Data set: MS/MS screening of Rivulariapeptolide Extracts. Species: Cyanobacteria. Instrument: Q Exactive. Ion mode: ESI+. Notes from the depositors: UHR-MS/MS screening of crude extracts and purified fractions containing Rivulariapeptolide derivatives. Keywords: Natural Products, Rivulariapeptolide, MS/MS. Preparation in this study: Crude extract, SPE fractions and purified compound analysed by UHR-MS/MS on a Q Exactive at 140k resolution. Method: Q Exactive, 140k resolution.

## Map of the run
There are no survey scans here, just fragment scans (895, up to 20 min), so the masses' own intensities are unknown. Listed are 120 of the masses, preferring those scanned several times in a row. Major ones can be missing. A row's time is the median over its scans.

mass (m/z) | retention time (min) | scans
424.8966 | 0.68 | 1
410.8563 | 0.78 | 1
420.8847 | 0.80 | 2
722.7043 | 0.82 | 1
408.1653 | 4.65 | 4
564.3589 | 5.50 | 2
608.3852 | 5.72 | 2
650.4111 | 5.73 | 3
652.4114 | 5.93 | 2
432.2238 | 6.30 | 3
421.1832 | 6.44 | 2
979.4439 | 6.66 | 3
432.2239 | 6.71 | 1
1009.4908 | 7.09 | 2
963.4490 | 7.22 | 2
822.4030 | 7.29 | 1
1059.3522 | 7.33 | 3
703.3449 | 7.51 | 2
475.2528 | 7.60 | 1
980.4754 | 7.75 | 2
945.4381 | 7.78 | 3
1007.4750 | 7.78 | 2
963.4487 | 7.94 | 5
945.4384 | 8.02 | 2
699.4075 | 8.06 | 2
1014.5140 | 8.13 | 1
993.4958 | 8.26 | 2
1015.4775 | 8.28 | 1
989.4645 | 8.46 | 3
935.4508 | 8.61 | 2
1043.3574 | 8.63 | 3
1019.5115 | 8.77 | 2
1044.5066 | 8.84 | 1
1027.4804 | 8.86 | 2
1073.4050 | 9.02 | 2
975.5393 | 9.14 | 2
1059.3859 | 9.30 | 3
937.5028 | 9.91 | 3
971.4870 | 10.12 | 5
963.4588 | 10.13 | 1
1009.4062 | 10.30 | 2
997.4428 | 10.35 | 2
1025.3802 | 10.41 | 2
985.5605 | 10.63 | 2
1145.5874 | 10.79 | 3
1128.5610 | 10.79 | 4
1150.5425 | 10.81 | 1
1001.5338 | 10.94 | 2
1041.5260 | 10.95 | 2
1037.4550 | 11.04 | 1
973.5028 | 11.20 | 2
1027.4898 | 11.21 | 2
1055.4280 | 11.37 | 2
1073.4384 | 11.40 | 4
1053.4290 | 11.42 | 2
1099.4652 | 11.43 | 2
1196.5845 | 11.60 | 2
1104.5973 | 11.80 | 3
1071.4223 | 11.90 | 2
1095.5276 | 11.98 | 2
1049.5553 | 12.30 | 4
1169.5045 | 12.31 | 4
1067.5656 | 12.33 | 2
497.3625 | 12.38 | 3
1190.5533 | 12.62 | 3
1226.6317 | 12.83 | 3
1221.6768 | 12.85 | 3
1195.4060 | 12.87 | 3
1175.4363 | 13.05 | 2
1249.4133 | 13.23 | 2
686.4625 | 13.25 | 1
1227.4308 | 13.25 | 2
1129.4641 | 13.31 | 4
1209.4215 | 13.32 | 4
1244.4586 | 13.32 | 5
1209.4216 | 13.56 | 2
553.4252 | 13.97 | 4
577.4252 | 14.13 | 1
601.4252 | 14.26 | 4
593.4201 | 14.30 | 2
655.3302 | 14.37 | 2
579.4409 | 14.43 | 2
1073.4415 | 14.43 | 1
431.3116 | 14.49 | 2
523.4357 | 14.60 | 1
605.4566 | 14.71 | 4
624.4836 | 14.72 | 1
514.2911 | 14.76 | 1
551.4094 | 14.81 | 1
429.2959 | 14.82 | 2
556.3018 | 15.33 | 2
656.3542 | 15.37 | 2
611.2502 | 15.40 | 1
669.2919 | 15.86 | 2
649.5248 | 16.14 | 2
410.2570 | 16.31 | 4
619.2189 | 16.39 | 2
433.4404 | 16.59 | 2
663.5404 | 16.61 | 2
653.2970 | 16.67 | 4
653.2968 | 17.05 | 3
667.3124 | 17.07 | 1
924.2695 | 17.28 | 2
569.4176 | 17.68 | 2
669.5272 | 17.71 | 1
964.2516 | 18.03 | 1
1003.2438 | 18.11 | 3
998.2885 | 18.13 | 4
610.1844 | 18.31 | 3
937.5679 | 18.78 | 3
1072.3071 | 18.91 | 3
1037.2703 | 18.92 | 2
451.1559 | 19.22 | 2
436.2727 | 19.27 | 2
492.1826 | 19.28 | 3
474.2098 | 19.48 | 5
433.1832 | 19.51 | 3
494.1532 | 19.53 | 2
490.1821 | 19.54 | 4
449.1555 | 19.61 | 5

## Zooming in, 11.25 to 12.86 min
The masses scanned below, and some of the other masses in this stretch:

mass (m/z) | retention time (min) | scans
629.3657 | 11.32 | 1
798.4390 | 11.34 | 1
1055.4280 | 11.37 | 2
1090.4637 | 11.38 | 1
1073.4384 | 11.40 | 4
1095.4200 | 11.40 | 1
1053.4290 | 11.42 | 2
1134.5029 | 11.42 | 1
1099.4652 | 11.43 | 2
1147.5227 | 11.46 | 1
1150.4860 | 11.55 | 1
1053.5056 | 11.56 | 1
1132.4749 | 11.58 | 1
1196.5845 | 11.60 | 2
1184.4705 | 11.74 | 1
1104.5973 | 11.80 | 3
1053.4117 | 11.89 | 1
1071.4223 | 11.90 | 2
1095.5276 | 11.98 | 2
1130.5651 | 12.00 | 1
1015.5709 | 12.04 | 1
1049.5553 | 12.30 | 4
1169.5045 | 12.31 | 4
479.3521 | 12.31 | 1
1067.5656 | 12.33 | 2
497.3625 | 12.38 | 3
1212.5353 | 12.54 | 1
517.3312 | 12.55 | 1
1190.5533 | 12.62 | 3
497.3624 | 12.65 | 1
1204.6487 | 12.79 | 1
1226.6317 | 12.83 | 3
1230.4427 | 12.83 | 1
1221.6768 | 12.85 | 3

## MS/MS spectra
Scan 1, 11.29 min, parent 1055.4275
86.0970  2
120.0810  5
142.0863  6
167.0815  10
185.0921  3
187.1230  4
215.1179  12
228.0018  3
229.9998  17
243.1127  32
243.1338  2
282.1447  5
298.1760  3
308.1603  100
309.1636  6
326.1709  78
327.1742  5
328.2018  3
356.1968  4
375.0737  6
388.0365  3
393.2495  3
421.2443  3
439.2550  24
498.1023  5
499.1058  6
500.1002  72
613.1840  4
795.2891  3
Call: Small ions: 167.0815 C8H11N2O2+, 142.0863 C7H12NO2+, 120.0810 C8H10N+. No confident formula. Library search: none.

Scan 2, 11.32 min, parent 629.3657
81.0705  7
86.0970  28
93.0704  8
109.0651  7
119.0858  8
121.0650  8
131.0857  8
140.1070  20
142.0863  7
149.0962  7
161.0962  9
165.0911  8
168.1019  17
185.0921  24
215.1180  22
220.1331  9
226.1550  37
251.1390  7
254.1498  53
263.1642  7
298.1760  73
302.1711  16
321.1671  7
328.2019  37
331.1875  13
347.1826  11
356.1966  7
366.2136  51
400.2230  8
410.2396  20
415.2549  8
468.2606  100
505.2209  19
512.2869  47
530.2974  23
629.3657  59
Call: Small ions: 168.1019 C9H14NO2+, 165.0911 C10H13O2+, 149.0962 C10H13O+, 142.0863 C7H12NO2+, 140.1070 C8H14NO+, 131.0857 C10H11+, 121.0650 C8H9O+, 119.0858 C9H11+, 109.0651 C7H9O+, 93.0704 C7H9+. No confident formula. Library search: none.

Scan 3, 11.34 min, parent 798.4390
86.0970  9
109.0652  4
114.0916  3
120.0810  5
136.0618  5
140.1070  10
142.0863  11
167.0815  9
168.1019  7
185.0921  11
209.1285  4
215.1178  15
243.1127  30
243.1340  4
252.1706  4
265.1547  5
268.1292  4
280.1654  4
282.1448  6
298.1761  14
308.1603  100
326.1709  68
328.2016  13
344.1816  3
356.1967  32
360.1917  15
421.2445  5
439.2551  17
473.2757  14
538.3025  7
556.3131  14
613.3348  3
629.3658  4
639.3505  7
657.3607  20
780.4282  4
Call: Small ions: 167.0815 C8H11N2O2+, 142.0863 C7H12NO2+, 140.1070 C8H14NO+, 136.0618 C5H6N5+, 86.0970 C5H12N+. No confident formula. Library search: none.

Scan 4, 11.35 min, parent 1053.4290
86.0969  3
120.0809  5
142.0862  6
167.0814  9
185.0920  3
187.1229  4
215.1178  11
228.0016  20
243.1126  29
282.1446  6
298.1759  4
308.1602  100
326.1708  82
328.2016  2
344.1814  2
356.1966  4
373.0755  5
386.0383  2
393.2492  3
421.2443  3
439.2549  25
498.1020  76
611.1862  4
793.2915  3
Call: Small ions: 167.0814 C8H11N2O2+, 142.0862 C7H12NO2+. No confident formula. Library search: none.

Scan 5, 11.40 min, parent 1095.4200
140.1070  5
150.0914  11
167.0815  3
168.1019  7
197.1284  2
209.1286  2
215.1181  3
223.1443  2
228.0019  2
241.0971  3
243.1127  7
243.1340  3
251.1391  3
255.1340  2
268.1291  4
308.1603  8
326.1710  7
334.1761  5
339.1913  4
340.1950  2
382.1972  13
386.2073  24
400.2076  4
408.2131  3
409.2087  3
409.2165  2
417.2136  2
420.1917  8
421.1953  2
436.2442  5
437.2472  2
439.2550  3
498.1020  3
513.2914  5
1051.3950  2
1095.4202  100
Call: Small ions: 167.0815 C8H11N2O2+, 150.0914 C9H12NO+, 140.1070 C8H14NO+. No confident formula. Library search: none.

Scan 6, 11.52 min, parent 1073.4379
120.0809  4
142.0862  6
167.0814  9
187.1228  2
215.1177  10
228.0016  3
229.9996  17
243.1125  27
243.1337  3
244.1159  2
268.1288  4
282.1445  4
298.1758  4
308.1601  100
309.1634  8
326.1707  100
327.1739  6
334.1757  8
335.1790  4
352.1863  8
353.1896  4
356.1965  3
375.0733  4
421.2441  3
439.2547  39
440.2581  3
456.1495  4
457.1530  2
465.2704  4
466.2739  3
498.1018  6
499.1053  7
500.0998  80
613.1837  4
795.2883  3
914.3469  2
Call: Small ions: 167.0814 C8H11N2O2+, 142.0862 C7H12NO2+. No confident formula. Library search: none.

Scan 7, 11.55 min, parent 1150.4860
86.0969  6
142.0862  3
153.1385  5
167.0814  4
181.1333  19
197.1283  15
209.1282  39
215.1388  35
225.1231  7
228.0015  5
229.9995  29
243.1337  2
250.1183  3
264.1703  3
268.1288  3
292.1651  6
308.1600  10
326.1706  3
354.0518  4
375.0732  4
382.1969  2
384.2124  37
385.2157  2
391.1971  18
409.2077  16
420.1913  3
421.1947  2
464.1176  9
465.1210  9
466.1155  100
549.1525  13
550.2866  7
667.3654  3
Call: Small ions: 153.1385 C9H17N2+, 86.0969 C5H12N+. No confident formula. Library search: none.

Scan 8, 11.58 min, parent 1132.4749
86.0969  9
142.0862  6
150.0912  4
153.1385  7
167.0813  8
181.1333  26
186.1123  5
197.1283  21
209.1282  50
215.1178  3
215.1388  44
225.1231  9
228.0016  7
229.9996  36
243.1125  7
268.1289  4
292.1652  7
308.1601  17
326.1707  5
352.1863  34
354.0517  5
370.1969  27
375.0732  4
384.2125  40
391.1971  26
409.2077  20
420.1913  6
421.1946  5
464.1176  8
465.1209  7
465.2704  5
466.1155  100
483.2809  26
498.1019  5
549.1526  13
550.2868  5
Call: Small ions: 167.0813 C8H11N2O2+, 153.1385 C9H17N2+, 142.0862 C7H12NO2+, 86.0969 C5H12N+. No confident formula. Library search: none.

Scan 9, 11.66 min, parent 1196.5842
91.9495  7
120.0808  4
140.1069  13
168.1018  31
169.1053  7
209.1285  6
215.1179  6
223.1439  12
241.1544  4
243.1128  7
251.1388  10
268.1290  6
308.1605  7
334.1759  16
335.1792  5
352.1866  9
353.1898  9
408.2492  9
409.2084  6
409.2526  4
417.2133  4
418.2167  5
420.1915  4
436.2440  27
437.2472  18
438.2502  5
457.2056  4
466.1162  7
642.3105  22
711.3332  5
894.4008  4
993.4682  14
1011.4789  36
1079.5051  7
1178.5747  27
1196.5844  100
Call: Neutral losses: H2O to 1178.5747. Small ions: 140.1069 C8H14NO+, 120.0808 C8H10N+. No confident formula. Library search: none.

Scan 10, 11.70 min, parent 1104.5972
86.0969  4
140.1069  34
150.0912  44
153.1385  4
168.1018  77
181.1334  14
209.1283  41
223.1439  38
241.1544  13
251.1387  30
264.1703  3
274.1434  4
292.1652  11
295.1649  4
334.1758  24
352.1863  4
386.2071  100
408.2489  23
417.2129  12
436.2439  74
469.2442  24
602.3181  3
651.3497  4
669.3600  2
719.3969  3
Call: Best ion formula, uncertain: C56H82N9O14+. Estimated probability 0.57.
Peak assignments:
  86.0969: C5H12N+
  140.1069: C8H14NO+
  150.0912: C9H12NO+
  168.1018: C9H14NO2+
  181.1334: C10H17N2O+
  209.1283: C11H17N2O2+
  223.1439: C12H19N2O2+
  241.1544: C12H21N2O3+
  251.1387: C13H19N2O3+
  292.1652: C15H22N3O3+
  334.1758: C17H24N3O4+
  352.1863: C17H26N3O5+
  386.2071: C21H28N3O4+
  408.2489: C21H34N3O5+
  436.2439: C22H34N3O6+

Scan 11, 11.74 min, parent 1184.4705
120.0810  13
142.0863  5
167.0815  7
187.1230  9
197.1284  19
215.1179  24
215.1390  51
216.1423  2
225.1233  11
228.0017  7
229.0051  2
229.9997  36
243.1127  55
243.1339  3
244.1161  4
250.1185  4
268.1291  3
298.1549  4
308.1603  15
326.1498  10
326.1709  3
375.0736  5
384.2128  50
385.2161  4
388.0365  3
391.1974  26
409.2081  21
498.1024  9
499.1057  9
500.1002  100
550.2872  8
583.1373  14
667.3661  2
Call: Small ions: 167.0815 C8H11N2O2+, 120.0810 C8H10N+. No confident formula. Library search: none.

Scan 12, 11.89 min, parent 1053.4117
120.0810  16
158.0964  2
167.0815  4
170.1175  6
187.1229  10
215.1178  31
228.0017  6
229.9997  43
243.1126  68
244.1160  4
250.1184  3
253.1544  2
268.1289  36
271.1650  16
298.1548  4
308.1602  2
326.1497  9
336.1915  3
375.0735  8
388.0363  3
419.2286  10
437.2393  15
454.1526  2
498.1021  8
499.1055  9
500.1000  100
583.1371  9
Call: Small ions: 170.1175 C9H16NO2+, 120.0810 C8H10N+. Often a marker: 120.0810 (phenylalanine immonium); isomers are possible. No confident formula. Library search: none.

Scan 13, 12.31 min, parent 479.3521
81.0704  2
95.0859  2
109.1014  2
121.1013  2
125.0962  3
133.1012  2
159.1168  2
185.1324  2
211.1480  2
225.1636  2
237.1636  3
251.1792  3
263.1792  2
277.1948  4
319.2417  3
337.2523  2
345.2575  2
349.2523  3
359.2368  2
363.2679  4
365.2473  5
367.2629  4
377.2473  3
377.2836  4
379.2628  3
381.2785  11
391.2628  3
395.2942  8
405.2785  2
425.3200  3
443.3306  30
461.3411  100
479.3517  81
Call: The ion is C32H47O3+. Estimated probability 0.96.
Peak assignments:
  363.2679: C26H35O+
  365.2473: C25H33O2+
  377.2836: C27H37O+
  381.2785: C26H37O2+
  395.2942: C27H39O2+
  443.3306: C32H43O+
  461.3411: C32H45O2+
  479.3517: C32H47O3+ (precursor)

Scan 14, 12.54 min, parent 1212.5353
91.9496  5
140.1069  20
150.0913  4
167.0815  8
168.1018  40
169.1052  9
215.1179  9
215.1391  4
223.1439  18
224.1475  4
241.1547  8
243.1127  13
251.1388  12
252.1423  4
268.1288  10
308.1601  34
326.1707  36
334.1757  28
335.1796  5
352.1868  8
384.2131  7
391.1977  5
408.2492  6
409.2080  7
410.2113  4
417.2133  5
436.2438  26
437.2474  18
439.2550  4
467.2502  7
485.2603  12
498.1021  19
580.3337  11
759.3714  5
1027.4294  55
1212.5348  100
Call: Small ions: 167.0815 C8H11N2O2+, 150.0913 C9H12NO+, 140.1069 C8H14NO+. No confident formula. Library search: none.

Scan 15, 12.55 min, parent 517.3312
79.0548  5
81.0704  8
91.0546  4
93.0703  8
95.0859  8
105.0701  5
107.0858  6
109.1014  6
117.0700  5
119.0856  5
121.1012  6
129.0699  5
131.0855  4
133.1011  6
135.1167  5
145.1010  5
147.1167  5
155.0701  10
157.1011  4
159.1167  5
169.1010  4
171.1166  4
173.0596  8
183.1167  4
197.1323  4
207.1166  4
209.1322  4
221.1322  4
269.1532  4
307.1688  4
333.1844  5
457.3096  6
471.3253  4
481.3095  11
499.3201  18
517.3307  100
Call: Best ion formula, uncertain: C34H45O4+. Estimated probability 0.60.
Peak assignments:
  79.0548: C6H7+
  81.0704: C6H9+
  91.0546: C7H7+
  93.0703: C7H9+
  95.0859: C7H11+
  105.0701: C8H9+
  107.0858: C8H11+
  109.1014: C8H13+
  117.0700: C9H9+
  119.0856: C9H11+
  121.1012: C9H13+
  129.0699: C10H9+
  131.0855: C10H11+
  133.1011: C10H13+
  135.1167: C10H15+
  145.1010: C11H13+
  147.1167: C11H15+
  155.0701: C8H11O3+
  157.1011: C12H13+
  159.1167: C12H15+
  169.1010: C13H13+
  171.1166: C13H15+
  173.0596: C11H9O2+
  183.1167: C14H15+
  197.1323: C15H17+
  207.1166: C16H15+
  209.1322: C16H17+
  221.1322: C17H17+
  269.1532: C18H21O2+
  307.1688: C21H23O2+
  333.1844: C23H25O2+
  457.3096: C32H41O2+
  471.3253: C33H43O2+
  481.3095: C34H41O2+
  499.3201: C34H43O3+
  517.3307: C34H45O4+ (precursor)

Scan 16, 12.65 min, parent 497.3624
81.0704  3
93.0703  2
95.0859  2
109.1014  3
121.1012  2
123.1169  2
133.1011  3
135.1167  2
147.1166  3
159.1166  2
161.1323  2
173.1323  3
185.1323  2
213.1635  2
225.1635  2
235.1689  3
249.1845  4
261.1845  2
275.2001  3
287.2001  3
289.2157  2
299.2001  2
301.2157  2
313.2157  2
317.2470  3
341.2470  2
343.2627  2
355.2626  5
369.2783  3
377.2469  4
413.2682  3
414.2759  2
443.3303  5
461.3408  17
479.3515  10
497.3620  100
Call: The ion is C32H49O4+. Estimated probability 0.99.
Peak assignments:
  81.0704: C6H9+
  93.0703: C7H9+
  95.0859: C7H11+
  109.1014: C8H13+
  121.1012: C9H13+
  123.1169: C9H15+
  133.1011: C10H13+
  135.1167: C10H15+
  147.1166: C11H15+
  159.1166: C12H15+
  161.1323: C12H17+
  173.1323: C13H17+
  185.1323: C14H17+
  213.1635: C16H21+
  225.1635: C17H21+
  235.1689: C15H23O2+
  249.1845: C16H25O2+
  261.1845: C17H25O2+
  275.2001: C18H27O2+
  287.2001: C19H27O2+
  289.2157: C19H29O2+
  299.2001: C20H27O2+
  301.2157: C20H29O2+
  313.2157: C21H29O2+
  317.2470: C21H33O2+
  341.2470: C23H33O2+
  343.2627: C23H35O2+
  355.2626: C24H35O2+
  369.2783: C25H37O2+
  413.2682: C26H37O4+
  414.2759: C26H38O4+•
  443.3303: C32H43O+
  461.3408: C32H45O2+
  479.3515: C32H47O3+
  497.3620: C32H49O4+ (precursor)

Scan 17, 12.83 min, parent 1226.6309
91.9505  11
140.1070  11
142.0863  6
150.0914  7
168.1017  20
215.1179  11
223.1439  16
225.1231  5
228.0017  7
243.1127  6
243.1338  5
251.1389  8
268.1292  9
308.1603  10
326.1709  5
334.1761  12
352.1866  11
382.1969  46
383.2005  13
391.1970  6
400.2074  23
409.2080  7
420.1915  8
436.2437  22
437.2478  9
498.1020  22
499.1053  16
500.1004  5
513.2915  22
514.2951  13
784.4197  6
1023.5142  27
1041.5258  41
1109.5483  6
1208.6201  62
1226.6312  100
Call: Neutral losses: H2O to 1208.6201. Small ions: 150.0914 C9H12NO+, 142.0863 C7H12NO2+, 140.1070 C8H14NO+. No confident formula. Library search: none.

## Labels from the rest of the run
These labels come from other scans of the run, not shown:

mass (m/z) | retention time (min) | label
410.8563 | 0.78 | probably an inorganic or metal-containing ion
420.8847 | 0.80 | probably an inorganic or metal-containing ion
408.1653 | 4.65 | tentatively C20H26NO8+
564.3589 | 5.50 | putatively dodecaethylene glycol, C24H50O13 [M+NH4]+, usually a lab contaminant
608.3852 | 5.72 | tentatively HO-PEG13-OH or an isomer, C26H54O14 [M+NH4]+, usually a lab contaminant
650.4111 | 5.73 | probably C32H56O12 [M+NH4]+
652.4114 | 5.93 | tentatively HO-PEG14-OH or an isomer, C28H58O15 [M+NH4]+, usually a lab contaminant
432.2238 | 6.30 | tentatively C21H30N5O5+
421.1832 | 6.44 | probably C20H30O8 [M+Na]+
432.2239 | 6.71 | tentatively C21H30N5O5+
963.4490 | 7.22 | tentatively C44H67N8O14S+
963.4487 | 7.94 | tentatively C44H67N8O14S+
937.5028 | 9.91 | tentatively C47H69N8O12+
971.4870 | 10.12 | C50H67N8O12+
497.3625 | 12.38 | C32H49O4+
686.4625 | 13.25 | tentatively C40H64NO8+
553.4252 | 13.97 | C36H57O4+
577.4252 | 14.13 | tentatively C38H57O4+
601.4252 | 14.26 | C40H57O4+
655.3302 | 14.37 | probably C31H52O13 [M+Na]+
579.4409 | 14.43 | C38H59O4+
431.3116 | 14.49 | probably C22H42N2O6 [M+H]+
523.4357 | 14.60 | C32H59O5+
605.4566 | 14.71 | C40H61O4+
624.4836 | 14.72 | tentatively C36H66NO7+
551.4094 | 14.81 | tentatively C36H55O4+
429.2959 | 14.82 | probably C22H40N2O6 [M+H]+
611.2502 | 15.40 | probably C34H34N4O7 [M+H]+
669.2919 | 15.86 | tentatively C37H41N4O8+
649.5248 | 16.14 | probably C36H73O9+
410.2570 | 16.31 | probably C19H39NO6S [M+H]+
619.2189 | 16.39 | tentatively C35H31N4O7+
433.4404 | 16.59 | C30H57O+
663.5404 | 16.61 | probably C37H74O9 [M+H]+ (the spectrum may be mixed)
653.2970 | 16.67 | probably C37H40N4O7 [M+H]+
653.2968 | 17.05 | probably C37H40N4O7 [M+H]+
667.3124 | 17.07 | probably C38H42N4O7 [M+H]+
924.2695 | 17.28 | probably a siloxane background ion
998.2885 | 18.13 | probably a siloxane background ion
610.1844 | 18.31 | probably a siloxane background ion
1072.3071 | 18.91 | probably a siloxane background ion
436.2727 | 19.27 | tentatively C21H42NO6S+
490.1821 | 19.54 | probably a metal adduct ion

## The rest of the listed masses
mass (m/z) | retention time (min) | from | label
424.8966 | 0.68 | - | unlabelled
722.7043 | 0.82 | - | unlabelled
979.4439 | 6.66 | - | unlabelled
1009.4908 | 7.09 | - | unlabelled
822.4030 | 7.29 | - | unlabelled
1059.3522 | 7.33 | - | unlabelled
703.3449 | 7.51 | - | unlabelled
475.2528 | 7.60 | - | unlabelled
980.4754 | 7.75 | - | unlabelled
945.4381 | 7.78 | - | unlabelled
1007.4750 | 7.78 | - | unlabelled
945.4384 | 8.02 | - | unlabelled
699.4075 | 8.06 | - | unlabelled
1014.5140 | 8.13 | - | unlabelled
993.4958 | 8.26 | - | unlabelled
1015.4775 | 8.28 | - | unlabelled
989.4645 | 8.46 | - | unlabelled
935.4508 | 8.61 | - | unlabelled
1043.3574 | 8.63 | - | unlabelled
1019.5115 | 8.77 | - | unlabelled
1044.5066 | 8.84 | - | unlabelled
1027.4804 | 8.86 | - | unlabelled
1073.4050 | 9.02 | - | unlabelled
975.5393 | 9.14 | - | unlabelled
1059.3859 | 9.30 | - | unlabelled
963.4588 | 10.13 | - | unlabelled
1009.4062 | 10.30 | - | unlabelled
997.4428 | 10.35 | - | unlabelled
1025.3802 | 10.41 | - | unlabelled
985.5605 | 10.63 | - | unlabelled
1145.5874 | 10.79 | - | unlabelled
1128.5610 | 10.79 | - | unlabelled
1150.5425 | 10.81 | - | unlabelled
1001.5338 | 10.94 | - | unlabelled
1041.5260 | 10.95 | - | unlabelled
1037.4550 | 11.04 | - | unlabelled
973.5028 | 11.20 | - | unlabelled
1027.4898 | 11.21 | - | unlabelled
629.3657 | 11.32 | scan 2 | unlabelled
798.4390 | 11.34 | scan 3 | unlabelled
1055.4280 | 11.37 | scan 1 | unlabelled
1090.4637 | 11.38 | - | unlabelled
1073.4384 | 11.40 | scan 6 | unlabelled
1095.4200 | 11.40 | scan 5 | unlabelled
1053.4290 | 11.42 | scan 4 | unlabelled
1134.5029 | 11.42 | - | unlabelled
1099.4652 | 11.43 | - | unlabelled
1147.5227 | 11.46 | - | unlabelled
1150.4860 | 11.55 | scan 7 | unlabelled
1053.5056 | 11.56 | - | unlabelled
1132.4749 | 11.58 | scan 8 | unlabelled
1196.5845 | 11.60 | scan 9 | unlabelled
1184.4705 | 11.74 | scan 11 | unlabelled
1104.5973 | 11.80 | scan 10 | tentatively C56H82N9O14+
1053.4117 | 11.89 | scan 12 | unlabelled
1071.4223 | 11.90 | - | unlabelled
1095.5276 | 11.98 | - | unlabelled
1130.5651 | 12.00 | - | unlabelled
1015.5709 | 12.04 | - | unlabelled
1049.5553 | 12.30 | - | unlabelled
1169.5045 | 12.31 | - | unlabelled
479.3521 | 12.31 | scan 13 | C32H47O3+
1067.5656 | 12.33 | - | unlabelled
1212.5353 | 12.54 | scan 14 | unlabelled
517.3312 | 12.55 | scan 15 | tentatively C34H45O4+
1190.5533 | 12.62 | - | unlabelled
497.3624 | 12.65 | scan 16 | C32H49O4+
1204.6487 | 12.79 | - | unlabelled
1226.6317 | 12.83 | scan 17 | unlabelled
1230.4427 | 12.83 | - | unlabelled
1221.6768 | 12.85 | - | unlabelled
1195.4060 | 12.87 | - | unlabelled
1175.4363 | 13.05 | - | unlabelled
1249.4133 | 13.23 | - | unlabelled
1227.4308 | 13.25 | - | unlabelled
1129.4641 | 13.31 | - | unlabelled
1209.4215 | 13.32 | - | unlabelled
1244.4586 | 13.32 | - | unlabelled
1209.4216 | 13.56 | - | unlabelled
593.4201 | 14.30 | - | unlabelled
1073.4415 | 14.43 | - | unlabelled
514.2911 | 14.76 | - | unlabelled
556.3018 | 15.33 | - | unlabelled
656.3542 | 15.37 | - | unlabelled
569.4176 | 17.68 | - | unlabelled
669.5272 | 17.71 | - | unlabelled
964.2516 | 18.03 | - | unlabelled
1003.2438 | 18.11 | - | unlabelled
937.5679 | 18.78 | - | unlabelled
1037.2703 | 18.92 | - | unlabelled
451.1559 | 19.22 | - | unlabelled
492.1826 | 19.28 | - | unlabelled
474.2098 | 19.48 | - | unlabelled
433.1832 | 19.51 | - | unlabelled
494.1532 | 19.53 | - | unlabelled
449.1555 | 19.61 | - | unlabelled